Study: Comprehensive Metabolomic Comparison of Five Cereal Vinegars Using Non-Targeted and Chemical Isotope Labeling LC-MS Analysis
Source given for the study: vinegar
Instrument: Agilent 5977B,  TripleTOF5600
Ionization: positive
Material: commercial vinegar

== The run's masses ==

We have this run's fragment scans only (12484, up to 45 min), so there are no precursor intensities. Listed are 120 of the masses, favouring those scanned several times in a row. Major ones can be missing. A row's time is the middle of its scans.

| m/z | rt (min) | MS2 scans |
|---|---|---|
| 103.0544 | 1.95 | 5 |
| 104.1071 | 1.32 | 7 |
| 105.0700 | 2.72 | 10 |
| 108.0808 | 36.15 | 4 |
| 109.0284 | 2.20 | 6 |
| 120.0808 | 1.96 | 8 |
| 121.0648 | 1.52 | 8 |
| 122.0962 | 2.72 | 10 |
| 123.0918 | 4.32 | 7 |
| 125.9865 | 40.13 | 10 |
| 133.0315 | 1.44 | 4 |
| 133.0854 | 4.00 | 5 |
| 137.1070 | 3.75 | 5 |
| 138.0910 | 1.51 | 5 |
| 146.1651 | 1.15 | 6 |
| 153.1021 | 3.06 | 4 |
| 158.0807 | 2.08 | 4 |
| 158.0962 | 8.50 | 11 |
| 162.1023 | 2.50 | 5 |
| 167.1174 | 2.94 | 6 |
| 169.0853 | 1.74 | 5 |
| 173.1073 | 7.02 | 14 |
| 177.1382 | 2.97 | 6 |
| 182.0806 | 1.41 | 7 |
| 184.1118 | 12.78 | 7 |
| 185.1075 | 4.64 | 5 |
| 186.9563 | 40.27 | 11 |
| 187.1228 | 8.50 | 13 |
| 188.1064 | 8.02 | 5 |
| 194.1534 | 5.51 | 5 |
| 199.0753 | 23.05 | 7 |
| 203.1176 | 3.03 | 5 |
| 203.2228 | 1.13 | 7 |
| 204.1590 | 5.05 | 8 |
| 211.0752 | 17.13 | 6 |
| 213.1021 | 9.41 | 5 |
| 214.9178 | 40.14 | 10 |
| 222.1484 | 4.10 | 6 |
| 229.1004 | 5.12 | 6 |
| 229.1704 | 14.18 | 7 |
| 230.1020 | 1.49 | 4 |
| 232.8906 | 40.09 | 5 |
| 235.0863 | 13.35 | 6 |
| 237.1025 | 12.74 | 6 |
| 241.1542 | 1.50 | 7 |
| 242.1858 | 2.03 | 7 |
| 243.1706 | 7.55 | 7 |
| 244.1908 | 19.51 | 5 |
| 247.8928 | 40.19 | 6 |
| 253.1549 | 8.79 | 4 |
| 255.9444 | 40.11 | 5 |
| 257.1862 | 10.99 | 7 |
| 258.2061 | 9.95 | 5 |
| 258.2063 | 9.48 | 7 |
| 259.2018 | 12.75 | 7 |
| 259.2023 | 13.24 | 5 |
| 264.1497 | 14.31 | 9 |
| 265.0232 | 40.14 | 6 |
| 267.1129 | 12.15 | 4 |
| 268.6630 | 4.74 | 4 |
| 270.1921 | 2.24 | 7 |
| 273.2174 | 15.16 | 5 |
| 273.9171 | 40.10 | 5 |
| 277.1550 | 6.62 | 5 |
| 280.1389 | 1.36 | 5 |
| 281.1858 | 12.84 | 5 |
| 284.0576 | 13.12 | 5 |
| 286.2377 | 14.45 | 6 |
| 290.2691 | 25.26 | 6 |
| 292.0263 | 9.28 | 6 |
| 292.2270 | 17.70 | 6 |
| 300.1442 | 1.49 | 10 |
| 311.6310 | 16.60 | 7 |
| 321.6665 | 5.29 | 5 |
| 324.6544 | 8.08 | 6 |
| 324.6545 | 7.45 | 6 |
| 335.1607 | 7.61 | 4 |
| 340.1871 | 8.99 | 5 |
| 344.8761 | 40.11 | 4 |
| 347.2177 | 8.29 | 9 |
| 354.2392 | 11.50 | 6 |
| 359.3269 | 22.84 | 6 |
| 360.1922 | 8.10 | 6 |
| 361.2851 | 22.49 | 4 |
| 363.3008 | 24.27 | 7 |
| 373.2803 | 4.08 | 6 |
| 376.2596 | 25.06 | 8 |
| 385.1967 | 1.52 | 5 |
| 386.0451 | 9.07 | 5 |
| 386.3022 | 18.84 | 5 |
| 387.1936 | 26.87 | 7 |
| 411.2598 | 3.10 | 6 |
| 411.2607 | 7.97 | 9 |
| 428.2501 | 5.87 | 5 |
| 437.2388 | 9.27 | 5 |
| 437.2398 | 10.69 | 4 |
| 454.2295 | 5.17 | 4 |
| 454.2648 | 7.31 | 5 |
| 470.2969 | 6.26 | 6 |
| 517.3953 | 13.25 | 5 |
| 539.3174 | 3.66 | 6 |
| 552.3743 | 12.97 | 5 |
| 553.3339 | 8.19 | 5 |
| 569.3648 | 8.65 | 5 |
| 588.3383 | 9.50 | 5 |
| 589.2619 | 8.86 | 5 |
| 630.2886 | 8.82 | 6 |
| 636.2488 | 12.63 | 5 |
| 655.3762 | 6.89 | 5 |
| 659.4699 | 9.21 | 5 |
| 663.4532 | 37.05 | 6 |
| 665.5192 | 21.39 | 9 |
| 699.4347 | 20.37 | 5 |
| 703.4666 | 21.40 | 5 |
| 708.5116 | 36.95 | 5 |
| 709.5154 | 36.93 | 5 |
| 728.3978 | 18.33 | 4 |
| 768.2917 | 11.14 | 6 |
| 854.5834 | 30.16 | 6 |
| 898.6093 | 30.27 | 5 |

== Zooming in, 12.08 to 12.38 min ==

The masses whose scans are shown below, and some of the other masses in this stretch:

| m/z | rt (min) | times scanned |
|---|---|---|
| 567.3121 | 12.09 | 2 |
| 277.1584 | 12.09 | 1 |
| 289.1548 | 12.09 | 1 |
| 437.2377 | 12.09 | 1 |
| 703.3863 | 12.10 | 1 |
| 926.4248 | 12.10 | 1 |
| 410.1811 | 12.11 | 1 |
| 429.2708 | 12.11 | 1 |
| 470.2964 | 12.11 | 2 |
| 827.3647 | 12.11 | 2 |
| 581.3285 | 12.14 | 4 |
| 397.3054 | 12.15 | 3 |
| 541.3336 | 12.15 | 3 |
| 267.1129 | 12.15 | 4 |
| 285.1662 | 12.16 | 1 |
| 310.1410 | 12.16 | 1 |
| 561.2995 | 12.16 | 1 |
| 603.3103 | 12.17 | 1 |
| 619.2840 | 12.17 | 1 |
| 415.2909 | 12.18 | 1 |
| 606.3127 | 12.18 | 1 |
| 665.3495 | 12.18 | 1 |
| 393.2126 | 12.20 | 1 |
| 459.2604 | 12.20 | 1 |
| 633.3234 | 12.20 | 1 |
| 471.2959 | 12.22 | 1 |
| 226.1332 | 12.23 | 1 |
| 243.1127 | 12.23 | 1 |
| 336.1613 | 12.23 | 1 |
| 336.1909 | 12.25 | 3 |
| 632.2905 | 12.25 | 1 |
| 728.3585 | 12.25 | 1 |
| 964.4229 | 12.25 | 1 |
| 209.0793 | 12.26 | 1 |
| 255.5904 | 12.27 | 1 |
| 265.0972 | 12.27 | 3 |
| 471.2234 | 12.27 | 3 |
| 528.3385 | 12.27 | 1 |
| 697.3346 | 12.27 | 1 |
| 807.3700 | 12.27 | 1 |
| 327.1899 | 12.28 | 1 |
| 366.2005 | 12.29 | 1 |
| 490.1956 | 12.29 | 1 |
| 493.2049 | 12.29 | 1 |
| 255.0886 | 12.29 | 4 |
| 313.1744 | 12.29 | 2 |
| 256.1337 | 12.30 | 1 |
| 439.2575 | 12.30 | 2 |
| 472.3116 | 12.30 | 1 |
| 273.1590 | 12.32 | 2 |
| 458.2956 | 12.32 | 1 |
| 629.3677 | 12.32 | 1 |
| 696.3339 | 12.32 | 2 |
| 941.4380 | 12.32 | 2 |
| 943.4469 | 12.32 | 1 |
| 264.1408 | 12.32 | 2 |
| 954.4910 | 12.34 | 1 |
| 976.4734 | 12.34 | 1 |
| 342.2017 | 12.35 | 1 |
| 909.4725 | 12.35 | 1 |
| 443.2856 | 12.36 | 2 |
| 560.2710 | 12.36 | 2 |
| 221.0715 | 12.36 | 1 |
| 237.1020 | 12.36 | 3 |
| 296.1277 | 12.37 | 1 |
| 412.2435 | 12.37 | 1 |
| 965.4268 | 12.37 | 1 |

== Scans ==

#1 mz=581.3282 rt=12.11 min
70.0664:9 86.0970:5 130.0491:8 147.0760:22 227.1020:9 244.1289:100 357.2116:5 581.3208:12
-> Fragment formulas: 244.1289 C10H18N3O4+, 227.1020 C10H15N2O4+, 147.0760 C5H11N2O3+, 70.0664 C4H8N+. Ion C27H45N6O8+, likely [M+H]+ of C27H44N6O8; structure open. (p = 0.98) Class: Polypeptides.

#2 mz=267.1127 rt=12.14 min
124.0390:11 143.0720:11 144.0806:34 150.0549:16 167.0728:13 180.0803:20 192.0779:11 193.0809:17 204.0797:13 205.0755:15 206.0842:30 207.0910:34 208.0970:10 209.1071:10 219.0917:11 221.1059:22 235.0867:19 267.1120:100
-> Fragment formulas: 221.1059 C15H13N2+, 207.0910 C14H11N2+, 144.0806 C10H10N+. Ion C16H15N2O2+, likely [M+H]+ of C16H14N2O2; structure open. (p = 0.87)

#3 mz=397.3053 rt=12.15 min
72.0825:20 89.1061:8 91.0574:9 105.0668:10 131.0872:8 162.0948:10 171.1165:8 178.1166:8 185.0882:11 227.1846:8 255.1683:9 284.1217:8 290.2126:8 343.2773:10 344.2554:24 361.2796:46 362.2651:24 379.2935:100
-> Precursor loses H2O to 379.2935. Ion formula probably C22H41N2O4+. A better scan would help confirm this.

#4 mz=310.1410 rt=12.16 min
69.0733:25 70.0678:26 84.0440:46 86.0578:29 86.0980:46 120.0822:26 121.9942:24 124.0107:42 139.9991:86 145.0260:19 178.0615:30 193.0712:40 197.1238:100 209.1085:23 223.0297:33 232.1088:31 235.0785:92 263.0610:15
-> Small ions: 84.0440 C4H6NO+.

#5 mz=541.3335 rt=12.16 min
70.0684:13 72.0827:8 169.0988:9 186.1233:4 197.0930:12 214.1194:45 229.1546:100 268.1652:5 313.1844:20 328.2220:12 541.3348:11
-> Fragment formulas: 328.2220 C16H30N3O4+, 229.1546 C11H21N2O3+, 214.1194 C9H16N3O3+. Ion C25H45N6O7+, likely [M+H]+ of C25H44N6O7; structure open. (p = 0.98)

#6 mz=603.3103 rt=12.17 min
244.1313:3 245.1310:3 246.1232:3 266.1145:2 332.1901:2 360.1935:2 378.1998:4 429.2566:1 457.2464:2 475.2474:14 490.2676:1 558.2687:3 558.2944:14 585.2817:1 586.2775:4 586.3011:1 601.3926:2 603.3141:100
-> Ion C27H44N6NaO8+, likely [M+Na]+ of C27H44N6O8; structure open. (p = 0.92) Class: Polypeptides. This ion alone may not settle the call.

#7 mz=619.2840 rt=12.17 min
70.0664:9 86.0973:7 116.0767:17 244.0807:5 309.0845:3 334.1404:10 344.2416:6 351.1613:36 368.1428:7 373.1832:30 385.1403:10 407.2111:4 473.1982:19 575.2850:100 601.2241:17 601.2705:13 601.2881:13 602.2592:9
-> Appears at about the same time as scan 6, and together they fit one molecule, C27H44N6O8, as [M+Na]+ there and [M+K]+ here. The ion is then C27H44KN6O8+.

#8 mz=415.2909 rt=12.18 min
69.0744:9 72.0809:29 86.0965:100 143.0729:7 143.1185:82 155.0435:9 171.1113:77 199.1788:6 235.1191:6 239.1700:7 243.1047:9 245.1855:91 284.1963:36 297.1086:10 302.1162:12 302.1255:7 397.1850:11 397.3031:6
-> Assigned ions: 245.1855 C12H25N2O3+, 86.0965 C5H12N+. Tentatively CC(C)CC(NC(=O)C(CC(C)C)NC(=O)C(NC(=O)C(C)N)C(C)C)C(=O)O or a related isomer (C20H38N4O5, [M+H]+). (p = 0.51) Class: Polypeptides.

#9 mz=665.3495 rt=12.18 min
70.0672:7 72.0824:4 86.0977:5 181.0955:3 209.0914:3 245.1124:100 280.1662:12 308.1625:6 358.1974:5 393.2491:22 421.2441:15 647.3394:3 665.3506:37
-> Peaks explained: 358.1974 C16H28N3O6+, 280.1662 C14H22N3O3+, 245.1124 C10H17N2O5+. Ion C31H49N6O10+, likely [M+H]+ of C31H48N6O10; structure open. (p = 0.99) Class: Polypeptides.

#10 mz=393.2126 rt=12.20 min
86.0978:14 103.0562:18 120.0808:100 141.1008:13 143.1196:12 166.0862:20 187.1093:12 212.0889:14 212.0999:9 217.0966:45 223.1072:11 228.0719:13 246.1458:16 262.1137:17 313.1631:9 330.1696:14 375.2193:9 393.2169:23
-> Assigned ions: 246.1458 C10H20N3O4+, 217.0966 C12H13N2O2+, 166.0862 C9H12NO2+, 120.0808 C8H10N+. Ion C19H29N4O5+, likely [M+H]+ of C19H28N4O5; structure open. (p = 0.81).
Candidates for C19H28N4O5 [M+H]+, with the chance of each: Phe-Asn-Ile, CCC(C)C(NC(=O)C(CC(N)=O)NC(=O)C(N)Cc1ccccc1)C(=O)O: 0.06; CC(C)CC(NC(=O)C(Cc1ccccc1)NC(=O)CNC(=O)CN)C(=O)O: 0.06; not listed: 0.88

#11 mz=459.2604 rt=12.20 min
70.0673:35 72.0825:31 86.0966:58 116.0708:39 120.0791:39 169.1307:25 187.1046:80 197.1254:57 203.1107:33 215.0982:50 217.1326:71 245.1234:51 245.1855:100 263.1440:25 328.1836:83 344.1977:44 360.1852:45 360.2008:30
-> Fragment formulas: 245.1855 C12H25N2O3+, 217.1326 C13H17N2O+, 86.0966 C5H12N+. Ion formula probably C24H35N4O5+. (p = 0.57)

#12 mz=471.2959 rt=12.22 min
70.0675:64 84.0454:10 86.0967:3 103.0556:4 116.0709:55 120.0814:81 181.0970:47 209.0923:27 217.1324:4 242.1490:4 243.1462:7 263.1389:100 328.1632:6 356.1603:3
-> Small ions: 120.0814 C8H10N+, 116.0709 C5H10NO2+, 84.0454 C4H6NO+.

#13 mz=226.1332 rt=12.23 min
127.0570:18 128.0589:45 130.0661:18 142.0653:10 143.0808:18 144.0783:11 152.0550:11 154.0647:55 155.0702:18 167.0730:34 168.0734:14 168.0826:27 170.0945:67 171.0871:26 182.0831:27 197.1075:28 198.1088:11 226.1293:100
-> Small ions: 142.0653 C10H8N+, 130.0661 C9H8N+.

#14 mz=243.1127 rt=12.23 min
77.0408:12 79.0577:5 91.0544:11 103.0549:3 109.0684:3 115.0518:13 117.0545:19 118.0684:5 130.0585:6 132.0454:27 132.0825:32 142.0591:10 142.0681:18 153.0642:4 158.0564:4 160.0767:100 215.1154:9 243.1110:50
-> Assigned ions: 160.0767 C10H10NO+, 132.0454 C8H6NO+, 91.0544 C7H7+. Ion C14H15N2O2+, likely [M+H]+ of C14H14N2O2; structure open. (p = 0.71).
Candidates for C14H14N2O2 [M+H]+, with the chance of each: Cc1cc(C(=O)N2c3ccccc3CC2C)no1: 0.08; Cc1cnc(C(=O)N2c3ccccc3CC2C)o1: 0.06; not listed: 0.86

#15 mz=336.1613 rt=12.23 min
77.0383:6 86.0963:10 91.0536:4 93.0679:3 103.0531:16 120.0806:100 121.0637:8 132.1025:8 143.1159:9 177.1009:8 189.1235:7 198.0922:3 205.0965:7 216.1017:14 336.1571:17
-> Small ions: 132.1025 C6H14NO2+, 120.0806 C8H10N+, 86.0963 C5H12N+, 77.0383 C6H5+.

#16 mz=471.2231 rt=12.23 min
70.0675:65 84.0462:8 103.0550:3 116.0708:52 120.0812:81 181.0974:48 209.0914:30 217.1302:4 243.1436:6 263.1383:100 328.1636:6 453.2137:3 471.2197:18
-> Ion C24H31N4O6+, likely [M+H]+ of C24H30N4O6; structure open. (p = 0.95). Class: Polypeptides.
Candidates, with the chance of each: O=C1CCC(C(=O)N2CCCC2C(=O)NC(Cc2ccccc2)C(=O)N2CCCC2C(=O)O)N1 as [M+H]+ (in silico): 0.07; O=C1CCC(C(=O)N2CCCC2C(=O)N2CCCC2C(=O)NC(Cc2ccccc2)C(=O)O)N1 as [M+H]+ (in silico): 0.05; NC(CCC(=O)O)C(=O)N1CCCC1C(=O)NC(Cc1ccccc1)C(=O)N1CCCC1C(=O)O as [M+H-H2O]+ (in silico): 0.03; not listed: 0.85

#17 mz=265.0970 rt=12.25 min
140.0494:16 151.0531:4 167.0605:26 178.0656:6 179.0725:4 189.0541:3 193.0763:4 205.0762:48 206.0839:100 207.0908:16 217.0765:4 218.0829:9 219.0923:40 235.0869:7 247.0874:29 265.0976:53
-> Precursor loses H2O to 247.0874, CH2O2 to 219.0923, C2H4O2 to 205.0762. Fragments: 247.0874 C16H11N2O+, 219.0923 C15H11N2+, 207.0908 C14H11N2+, 205.0762 C14H9N2+, 167.0605 C11H7N2+, 140.0494 C10H6N+. Likely Perlolyrine, OCc1ccc(-c2nccc3c2[nH]c2ccccc23)o1 (C16H12N2O2, [M+H]+). (p = 0.70).
Candidates for C16H12N2O2 [M+H]+, with the chance of each: Perlolyrine, OCc1ccc(-c2nccc3c2[nH]c2ccccc23)o1: 0.70; not listed: 0.30

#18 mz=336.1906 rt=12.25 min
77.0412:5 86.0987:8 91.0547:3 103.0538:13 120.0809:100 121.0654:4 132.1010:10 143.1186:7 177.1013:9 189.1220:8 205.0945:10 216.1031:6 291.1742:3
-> Fragment formulas: 189.1220 C8H17N2O3+, 177.1013 C10H13N2O+, 143.1186 C7H15N2O+, 132.1010 C6H14NO2+, 120.0809 C8H10N+, 103.0538 C8H7+. Ion C17H26N3O4+, likely [M+H]+ of C17H25N3O4; structure open. (p = 0.98). Class: Polypeptides.
Candidates for C17H25N3O4 [M+H]+, with the chance of each: Phe-Gly-Leu, CC(C)CC(NC(=O)CNC(=O)C(N)Cc1ccccc1)C(=O)O: 0.46; Phe-Gly-Ile, CCC(C)C(NC(=O)CNC(=O)C(N)Cc1ccccc1)C(=O)O: 0.05; not listed: 0.49

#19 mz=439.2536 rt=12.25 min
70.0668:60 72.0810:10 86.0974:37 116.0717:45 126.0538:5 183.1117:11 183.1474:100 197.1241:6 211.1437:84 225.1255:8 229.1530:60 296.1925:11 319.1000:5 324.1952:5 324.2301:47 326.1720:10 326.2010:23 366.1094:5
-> Peaks explained: 229.1530 C11H21N2O3+, 211.1437 C11H19N2O2+, 116.0717 C5H10NO2+. Ion C21H35N4O6+, likely [M+H]+ of C21H34N4O6; structure open. (p = 0.93)

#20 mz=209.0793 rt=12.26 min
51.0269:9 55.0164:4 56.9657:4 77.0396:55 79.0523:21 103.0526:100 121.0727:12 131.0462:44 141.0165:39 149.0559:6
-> Precursor loses C5H8 to 141.0165. Ranked ion formulas (unconfirmed): C10H10N4Na+, score 0.11.

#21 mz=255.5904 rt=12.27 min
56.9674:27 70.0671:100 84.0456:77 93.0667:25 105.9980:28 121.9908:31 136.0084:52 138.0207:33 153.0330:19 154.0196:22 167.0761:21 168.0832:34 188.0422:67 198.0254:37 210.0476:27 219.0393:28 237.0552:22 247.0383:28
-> Not annotated.

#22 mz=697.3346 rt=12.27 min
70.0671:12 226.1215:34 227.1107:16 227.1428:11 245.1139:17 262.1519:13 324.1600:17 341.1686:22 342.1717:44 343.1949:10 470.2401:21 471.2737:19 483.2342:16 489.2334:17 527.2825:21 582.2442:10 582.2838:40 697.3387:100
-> Ion formula probably C34H46N7O9+. The selected precursor is its M+1 isotope peak. (p = 0.71)

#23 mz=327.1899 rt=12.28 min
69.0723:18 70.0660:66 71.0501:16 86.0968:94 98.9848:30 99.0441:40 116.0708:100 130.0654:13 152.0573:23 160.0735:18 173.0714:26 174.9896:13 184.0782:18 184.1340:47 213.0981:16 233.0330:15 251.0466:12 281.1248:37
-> Ion C16H27N2O5+, likely [M+H]+ of C16H26N2O5; structure open. (p = 0.82) Class: Carboxylic acids and derivatives. A better scan would help confirm this.

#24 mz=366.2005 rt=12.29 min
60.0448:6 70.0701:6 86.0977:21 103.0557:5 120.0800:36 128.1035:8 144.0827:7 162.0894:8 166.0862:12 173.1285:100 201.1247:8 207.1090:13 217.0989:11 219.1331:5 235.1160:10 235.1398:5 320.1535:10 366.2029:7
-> Tentatively Ser-Leu-Phe, CC(C)CC(NC(=O)C(N)CO)C(=O)NC(Cc1ccccc1)C(=O)O or a related isomer (C18H27N3O5, [M+H]+). (p = 0.52). Class: Polypeptides.
Candidates for C18H27N3O5 [M+H]+, with the chance of each: Ser-Leu-Phe, CC(C)CC(NC(=O)C(N)CO)C(=O)NC(Cc1ccccc1)C(=O)O: 0.26; Ser-Ile-Phe, CCC(C)C(NC(=O)C(N)CO)C(=O)NC(Cc1ccccc1)C(=O)O: 0.07; not listed: 0.67

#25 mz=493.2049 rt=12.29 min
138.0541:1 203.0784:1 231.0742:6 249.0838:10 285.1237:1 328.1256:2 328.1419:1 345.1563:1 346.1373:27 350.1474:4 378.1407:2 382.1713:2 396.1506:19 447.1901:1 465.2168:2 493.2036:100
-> Appears at about the same time as scan 16, and the two masses fit one molecule, C24H30N4O6, as [M+H]+ there and [M+Na]+ here. That would make the ion C24H30N4NaO6+.
Candidates for C24H30N4O6 [M+Na]+, with the chance of each: O=C1CCC(C(=O)N2CCCC2C(=O)NC(Cc2ccccc2)C(=O)N2CCCC2C(=O)O)N1 (in silico): 0.07; O=C1CCC(C(=O)N2CCCC2C(=O)N2CCCC2C(=O)NC(Cc2ccccc2)C(=O)O)N1 (in silico): 0.07; not listed: 0.86

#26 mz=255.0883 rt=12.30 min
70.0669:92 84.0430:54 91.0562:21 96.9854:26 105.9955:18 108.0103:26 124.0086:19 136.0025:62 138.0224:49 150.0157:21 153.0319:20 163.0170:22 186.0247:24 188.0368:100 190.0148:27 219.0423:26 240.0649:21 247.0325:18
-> Not annotated.

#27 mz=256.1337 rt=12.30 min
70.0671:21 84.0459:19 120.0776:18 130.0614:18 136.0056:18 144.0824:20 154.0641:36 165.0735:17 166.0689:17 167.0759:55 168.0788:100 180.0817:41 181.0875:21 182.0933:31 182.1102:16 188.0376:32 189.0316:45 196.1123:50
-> Precursor loses C2H4O2 to 196.1123. Assigned product ions: 196.1123 C14H14N+, 180.0817 C13H10N+, 154.0641 C11H8N+. Ion formula probably C16H18NO2+. Some main peaks are unassigned, so the spectrum may be mixed.

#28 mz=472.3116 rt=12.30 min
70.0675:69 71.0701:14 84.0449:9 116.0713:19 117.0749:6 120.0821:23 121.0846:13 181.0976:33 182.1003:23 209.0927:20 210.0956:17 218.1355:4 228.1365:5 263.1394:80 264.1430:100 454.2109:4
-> Small ions: 116.0713 C5H10NO2+, 84.0449 C4H6NO+.

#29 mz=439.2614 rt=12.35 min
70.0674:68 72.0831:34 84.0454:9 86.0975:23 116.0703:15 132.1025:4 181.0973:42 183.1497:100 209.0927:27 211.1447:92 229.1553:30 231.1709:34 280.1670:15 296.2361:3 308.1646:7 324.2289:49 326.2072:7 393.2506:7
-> Small ions: 116.0703 C5H10NO2+, 86.0975 C5H12N+, 84.0454 C4H6NO+.

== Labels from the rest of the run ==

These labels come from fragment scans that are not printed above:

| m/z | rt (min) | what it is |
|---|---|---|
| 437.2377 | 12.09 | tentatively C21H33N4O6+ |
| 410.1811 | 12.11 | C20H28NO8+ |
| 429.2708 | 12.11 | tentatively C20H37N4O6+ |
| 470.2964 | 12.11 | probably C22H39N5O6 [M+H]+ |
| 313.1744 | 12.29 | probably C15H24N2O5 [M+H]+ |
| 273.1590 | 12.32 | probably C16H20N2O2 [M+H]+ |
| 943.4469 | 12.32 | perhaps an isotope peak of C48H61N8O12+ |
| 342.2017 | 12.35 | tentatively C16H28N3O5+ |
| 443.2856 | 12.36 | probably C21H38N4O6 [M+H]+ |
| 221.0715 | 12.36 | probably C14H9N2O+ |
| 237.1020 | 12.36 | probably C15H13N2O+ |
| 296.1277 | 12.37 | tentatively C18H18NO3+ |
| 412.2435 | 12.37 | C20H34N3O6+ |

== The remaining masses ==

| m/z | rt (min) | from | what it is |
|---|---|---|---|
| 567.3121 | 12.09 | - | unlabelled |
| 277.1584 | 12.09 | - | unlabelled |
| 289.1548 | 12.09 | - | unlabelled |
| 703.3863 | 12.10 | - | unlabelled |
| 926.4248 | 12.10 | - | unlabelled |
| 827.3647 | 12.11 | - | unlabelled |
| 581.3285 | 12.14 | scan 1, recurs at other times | probably C27H44N6O8 [M+H]+ (perhaps background, or a peak's tail) |
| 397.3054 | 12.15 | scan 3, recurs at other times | tentatively C22H41N2O4+ (perhaps background, or a peak's tail) |
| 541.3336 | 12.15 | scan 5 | probably C25H44N6O7 [M+H]+ |
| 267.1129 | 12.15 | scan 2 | probably C16H14N2O2 [M+H]+ |
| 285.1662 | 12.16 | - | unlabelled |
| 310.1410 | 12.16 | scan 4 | unlabelled |
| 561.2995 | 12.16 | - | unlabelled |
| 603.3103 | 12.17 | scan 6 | probably C27H44N6O8 [M+Na]+ |
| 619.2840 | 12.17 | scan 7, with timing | probably [M+K]+ of the molecule that gives 603.3103 (C27H44N6O8) |
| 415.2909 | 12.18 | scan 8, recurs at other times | tentatively CC(C)CC(NC(=O)C(CC(C)C)NC(=O)C(NC(=O)C(C)N)C(C)C)C(=O)O or an isomer, C20H38N4O5 [M+H]+ (perhaps background, or a peak's tail) |
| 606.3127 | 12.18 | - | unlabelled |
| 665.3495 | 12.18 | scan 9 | probably C31H48N6O10 [M+H]+ |
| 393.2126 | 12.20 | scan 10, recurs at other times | probably C19H28N4O5 [M+H]+ (perhaps background, or a peak's tail) |
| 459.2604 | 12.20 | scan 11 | tentatively C24H35N4O5+ |
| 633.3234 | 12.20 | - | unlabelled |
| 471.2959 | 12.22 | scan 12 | unlabelled |
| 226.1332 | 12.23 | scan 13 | unlabelled |
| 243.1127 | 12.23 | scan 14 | probably C14H14N2O2 [M+H]+ |
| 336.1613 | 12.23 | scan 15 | unlabelled |
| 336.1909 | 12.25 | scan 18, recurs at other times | probably C17H25N3O4 [M+H]+ (perhaps background, or a peak's tail) |
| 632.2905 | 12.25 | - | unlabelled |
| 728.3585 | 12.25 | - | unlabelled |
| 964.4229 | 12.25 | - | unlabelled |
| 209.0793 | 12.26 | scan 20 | unlabelled |
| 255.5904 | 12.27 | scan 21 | unlabelled |
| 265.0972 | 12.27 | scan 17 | likely Perlolyrine, C16H12N2O2 [M+H]+ |
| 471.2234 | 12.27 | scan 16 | probably C24H30N4O6 [M+H]+ |
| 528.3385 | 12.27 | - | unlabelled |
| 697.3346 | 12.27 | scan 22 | perhaps an isotope peak of C34H46N7O9+ |
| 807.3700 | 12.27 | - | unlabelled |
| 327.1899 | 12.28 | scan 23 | probably C16H26N2O5 [M+H]+ |
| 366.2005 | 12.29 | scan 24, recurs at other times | tentatively Ser-Leu-Phe or an isomer, C18H27N3O5 [M+H]+ (perhaps background, or a peak's tail) |
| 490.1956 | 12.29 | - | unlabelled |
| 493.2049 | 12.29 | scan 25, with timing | probably [M+Na]+ of the molecule that gives 471.2234 (C24H30N4O6) |
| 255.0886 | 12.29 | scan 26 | unlabelled |
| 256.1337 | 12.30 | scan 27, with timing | probably [M+H-NH3]+ of the molecule that gives 273.1590 (C16H20N2O2) |
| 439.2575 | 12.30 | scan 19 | probably C21H34N4O6 [M+H]+ |
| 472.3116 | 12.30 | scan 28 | unlabelled |
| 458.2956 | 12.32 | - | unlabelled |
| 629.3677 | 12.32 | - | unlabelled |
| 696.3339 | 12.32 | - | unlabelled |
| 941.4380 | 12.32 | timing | probably [2M+H]+ of the molecule that gives 471.2234 (C24H30N4O6) |
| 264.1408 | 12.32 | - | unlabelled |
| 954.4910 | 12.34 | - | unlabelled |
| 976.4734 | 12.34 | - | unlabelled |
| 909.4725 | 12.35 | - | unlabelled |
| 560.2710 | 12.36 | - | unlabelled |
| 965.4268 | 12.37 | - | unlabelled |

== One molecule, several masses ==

- At 12.17 min, 2 masses probably come from one molecule, C27H44N6O8: 603.3103 [M+Na]+ and 619.2840 [M+K]+.
- At 12.27 min, 3 masses probably come from one molecule, C24H30N4O6: 471.2234 [M+H]+, 493.2049 [M+Na]+ and 941.4380 [2M+H]+.
- At 12.32 min, 2 masses probably come from one molecule, C16H20N2O2: 273.1590 [M+H]+ and 256.1337 [M+H-NH3]+.